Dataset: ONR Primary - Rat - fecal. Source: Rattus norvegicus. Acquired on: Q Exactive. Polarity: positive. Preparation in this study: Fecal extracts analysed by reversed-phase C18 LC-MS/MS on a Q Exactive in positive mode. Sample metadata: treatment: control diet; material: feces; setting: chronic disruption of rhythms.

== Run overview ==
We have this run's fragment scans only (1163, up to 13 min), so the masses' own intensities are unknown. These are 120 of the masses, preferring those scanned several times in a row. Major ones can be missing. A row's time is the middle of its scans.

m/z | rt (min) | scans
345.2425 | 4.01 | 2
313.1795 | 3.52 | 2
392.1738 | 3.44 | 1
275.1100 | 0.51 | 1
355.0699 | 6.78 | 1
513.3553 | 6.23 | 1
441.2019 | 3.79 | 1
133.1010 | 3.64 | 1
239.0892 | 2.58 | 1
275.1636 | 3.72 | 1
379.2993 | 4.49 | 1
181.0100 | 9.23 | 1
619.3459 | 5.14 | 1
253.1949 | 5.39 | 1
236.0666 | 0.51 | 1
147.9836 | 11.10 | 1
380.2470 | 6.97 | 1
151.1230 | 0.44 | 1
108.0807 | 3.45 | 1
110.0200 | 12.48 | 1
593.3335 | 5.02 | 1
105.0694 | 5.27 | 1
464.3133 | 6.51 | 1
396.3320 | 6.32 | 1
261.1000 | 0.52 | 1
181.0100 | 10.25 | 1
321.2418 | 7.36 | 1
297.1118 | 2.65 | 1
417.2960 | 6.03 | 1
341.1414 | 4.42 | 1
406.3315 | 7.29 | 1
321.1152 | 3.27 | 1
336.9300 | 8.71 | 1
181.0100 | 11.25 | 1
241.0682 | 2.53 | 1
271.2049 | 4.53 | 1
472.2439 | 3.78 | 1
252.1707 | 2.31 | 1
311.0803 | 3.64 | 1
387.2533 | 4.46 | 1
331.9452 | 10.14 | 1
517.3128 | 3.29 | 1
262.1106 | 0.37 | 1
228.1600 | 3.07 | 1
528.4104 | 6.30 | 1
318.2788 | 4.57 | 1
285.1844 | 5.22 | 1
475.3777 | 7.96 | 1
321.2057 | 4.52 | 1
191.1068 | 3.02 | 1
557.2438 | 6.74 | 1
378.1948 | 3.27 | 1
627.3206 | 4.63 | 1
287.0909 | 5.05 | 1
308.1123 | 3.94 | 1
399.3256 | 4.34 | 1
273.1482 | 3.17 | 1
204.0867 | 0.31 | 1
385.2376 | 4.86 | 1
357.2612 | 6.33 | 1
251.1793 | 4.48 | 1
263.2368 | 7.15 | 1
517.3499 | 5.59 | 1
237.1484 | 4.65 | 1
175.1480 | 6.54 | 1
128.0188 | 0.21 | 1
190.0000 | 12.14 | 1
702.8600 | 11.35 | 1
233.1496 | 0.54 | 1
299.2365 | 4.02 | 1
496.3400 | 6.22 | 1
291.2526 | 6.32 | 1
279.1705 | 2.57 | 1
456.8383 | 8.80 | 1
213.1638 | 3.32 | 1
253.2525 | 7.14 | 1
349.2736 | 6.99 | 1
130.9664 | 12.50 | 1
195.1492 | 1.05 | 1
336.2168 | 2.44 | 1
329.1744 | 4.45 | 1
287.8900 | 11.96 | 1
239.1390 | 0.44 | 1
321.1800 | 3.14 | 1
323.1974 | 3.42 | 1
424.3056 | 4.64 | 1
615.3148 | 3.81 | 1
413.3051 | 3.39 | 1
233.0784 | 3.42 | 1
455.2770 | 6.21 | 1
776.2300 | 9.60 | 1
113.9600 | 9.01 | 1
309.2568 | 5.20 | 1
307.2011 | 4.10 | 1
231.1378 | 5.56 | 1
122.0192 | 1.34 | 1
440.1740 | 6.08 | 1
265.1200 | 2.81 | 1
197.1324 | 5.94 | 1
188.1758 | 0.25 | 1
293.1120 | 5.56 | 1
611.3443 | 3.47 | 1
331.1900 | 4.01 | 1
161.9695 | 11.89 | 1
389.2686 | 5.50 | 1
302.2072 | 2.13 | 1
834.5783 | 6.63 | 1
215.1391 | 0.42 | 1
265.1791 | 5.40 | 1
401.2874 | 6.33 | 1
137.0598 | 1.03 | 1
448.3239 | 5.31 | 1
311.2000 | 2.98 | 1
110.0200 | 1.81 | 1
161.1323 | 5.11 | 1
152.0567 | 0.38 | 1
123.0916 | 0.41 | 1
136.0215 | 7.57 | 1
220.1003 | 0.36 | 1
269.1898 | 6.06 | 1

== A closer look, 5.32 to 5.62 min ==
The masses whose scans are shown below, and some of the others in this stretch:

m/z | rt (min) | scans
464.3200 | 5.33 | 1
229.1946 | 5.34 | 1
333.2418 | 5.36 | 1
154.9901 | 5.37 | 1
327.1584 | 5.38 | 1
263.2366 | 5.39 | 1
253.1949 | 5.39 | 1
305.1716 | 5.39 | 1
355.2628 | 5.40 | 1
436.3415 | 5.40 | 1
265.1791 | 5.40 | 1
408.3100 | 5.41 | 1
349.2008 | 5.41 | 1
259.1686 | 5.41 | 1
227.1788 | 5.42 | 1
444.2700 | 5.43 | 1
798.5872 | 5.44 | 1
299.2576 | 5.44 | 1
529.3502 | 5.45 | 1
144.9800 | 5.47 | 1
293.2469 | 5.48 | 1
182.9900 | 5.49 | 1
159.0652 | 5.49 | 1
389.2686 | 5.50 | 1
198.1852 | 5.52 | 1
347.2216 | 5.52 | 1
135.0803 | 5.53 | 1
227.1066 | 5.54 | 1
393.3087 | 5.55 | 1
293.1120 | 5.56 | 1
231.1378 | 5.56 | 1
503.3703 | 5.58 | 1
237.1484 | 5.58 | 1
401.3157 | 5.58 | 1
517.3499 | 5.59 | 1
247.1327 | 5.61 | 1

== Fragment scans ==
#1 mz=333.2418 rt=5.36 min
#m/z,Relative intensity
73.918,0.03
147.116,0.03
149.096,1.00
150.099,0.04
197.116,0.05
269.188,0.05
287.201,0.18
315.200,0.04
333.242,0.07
Likely formula C21H32O3 ([M+H]+, ion C21H33O3+).
Fragment ions: 149.096: C10H13O+; 287.201: C19H27O2+; 333.242: C21H33O3+ precursor

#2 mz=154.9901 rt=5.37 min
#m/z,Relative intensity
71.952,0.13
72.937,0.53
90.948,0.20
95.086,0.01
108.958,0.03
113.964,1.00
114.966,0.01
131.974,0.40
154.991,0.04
Reads as inorganic or metal-containing ion.

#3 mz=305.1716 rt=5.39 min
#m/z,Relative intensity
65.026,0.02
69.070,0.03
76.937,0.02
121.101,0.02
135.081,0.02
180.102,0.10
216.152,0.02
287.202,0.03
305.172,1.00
Fragments with one fitting formula: 135.081 C9H11O+, 121.101 C9H13+, 69.070 C5H9+. Ranked ion formulas (unconfirmed): C13H25N2O6+, score 0.10. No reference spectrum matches.

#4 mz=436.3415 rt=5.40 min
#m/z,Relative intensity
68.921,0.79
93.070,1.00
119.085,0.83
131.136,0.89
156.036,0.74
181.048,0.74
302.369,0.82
Tentatively Maxacalcitol, C=C1C(=CC=C2CCCC3(C)C2CCC3C(C)OCCC(C)(C)O)CC(O)CC1O (C26H42O4, [M+NH4]+).

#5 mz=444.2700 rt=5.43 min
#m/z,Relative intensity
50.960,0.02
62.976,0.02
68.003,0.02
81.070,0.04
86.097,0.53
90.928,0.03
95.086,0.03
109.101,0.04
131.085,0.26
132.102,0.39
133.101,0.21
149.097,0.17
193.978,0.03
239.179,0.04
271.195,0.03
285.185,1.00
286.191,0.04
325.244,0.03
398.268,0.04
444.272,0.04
Ranked ion formulas (unconfirmed): C21H38N3O7+, score 0.89. The first would be C21H37N3O7 as [M+H]+. Assuming C21H38N3O7+: assigned product ions: 285.185 C19H25O2+, 149.097 C10H13O+, 133.101 C10H13+, 132.102 C6H14NO2+, 131.085 C10H11+, 109.101 C8H13+, 86.097 C5H12N+, 81.070 C6H9+. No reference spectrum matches.

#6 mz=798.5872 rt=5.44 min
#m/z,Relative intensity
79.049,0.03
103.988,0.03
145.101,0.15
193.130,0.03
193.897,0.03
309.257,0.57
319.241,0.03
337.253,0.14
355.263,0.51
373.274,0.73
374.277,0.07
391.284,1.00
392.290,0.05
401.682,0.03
Likely 12-Ketolithocholic acid, CC(CCC(=O)O)C1CCC2C3CCC4CC(O)CCC4(C)C3CC(=O)C12C or a close isomer (C24H38O4, [2M+NH4]+). Class: Steroids and steroid derivatives. This ion alone may not settle the call.
Fragment ions: 145.101: C11H13+; 309.257: C23H33+; 337.253: C24H33O+; 355.263: C24H35O2+; 373.274: C24H37O3+; 391.284: C24H39O4+

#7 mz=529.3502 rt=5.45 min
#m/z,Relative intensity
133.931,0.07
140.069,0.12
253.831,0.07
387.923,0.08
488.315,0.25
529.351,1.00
Tentative composition C30H50NaO6+. This scan alone may not settle the call.

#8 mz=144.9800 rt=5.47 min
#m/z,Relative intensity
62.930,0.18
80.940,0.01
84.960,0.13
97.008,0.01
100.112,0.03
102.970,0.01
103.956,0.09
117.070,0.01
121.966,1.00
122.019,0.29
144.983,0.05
Reads as inorganic or metal-containing ion.

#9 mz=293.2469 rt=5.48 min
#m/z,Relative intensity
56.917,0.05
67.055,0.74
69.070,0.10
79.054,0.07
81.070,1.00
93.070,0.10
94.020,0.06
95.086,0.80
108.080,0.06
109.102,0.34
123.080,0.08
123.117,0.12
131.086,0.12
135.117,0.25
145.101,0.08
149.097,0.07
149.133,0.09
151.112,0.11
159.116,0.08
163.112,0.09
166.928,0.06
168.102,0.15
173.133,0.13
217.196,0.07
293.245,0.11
Tentatively the lipid FA 18:3 methyl ester (C19H32O2, [M+H]+).
Fragment ions: 67.055: C5H7+; 69.070: C5H9+; 79.054: C6H7+; 81.070: C6H9+; 93.070: C7H9+; 95.086: C7H11+; 109.102: C8H13+; 123.080: C8H11O+; 123.117: C9H15+; 131.086: C10H11+; 135.117: C10H15+; 145.101: C11H13+; 149.097: C10H13O+; 149.133: C11H17+; 151.112: C10H15O+; 159.116: C12H15+; 163.112: C11H15O+; 217.196: C16H25+; 293.245: C19H33O2+ precursor

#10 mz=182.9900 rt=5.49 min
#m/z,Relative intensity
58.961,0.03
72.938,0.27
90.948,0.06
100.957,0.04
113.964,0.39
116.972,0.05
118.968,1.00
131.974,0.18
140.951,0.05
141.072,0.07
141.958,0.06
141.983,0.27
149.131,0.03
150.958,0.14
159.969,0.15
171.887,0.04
Reads as inorganic or metal-containing ion.

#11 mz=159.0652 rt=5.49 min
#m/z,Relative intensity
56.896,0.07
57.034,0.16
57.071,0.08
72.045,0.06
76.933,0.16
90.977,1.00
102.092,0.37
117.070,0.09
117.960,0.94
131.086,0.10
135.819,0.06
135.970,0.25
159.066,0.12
Tentative composition C7H11O4+.

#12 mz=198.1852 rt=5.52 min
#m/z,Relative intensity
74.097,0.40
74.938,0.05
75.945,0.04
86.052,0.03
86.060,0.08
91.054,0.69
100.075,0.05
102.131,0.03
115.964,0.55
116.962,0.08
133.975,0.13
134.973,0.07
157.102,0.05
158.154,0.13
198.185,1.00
Tentative composition C12H24NO+.
Fragment ions: 74.097: C4H12N+; 86.060: C4H8NO+; 91.054: C7H7+; 100.075: C5H10NO+; 158.154: C9H20NO+; 198.185: C12H24NO+ precursor

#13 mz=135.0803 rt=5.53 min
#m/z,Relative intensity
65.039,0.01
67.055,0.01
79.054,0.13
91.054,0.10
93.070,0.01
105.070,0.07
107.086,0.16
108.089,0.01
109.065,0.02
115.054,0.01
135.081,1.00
The ion is C9H11O+.
Fragment ions: 65.039: C5H5+; 67.055: C5H7+; 79.054: C6H7+; 91.054: C7H7+; 93.070: C7H9+; 105.070: C8H9+; 107.086: C8H11+; 109.065: C7H9O+; 135.081: C9H11O+ precursor

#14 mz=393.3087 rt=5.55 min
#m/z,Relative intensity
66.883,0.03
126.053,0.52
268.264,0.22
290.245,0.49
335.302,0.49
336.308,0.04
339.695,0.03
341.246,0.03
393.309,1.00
Likely Myristamidopropyl betaine, CCCCCCCCCCCCCC(=O)NCCC[N+](C)(C)CC(=O)[O-] or a close isomer (C21H42N2O3, [M+Na]+). Class: Carboxylic acids and derivatives.
Fragment ions: 126.053: C4H9NNaO2+; 268.264: C17H34NO+; 290.245: C17H33NNaO+; 335.302: C19H40N2NaO+; 393.309: C21H42N2NaO3+ precursor

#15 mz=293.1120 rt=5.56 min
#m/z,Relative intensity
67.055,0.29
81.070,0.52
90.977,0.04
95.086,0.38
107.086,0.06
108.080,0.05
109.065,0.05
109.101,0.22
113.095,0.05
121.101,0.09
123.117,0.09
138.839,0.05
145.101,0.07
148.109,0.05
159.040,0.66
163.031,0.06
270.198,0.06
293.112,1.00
Fragments with one fitting formula: 123.117 C9H15+, 121.101 C9H13+, 109.101 C8H13+, 109.065 C7H9O+, 107.086 C8H11+, 95.086 C7H11+, 81.070 C6H9+, 67.055 C5H7+. Ranked ion formulas (unconfirmed): C14H17N2O5+, score 0.35. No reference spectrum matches.

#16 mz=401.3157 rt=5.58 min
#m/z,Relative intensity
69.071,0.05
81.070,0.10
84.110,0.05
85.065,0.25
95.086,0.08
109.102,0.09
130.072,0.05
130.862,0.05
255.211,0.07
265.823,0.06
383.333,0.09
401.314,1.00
Fragments with one fitting formula: 109.102 C8H13+, 95.086 C7H11+, 85.065 C5H9O+, 81.070 C6H9+. Formula: undetermined. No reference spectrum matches.

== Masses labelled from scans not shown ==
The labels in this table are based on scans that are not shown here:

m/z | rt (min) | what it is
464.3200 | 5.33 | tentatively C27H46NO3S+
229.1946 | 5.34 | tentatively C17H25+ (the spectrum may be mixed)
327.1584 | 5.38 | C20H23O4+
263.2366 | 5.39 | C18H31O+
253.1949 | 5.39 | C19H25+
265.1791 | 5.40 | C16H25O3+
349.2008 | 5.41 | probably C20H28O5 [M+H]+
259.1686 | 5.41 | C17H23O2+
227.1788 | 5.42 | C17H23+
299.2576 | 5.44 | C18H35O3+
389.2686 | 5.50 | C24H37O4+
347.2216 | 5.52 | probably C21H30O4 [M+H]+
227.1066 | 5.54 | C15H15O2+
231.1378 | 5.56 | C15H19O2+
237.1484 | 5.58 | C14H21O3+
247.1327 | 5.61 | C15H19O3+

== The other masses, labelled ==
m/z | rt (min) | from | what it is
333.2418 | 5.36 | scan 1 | probably C21H32O3 [M+H]+
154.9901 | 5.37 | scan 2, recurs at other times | probably an inorganic or metal-containing ion (perhaps background, or a peak's tail)
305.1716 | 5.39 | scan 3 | no label
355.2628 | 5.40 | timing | probably [M+H-2H2O]+ of the molecule that gives 798.5872 (likely 12-Ketolithocholic acid or an isomer)
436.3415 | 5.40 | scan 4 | tentatively Maxacalcitol, C26H42O4 [M+NH4]+
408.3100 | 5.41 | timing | probably [M+NH4]+ of the molecule that gives 798.5872 (likely 12-Ketolithocholic acid or an isomer)
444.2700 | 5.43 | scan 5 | no label
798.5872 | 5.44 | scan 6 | likely 12-Ketolithocholic acid or an isomer, C24H38O4 [2M+NH4]+
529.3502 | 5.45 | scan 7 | tentatively C30H50NaO6+
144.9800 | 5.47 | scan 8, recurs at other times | probably an inorganic or metal-containing ion (perhaps background, or a peak's tail)
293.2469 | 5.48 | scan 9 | tentatively FA 18:3 methyl ester, C19H32O2 [M+H]+
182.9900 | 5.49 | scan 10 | probably an inorganic or metal-containing ion
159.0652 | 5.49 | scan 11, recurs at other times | tentatively C7H11O4+ (perhaps background, or a peak's tail)
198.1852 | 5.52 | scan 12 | tentatively C12H24NO+
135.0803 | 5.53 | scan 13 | C9H11O+
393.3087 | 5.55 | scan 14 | likely Myristamidopropyl betaine or an isomer, C21H42N2O3 [M+Na]+, usually a lab contaminant
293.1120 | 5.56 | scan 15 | no label
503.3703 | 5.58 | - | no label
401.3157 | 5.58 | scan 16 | no label
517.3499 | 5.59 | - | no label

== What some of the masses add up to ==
- At 5.44 min, 3 masses probably come from one molecule, likely 12-Ketolithocholic acid or an isomer (C24H38O4): 798.5872 [2M+NH4]+, 408.3100 [M+NH4]+ and 355.2628 [M+H-2H2O]+.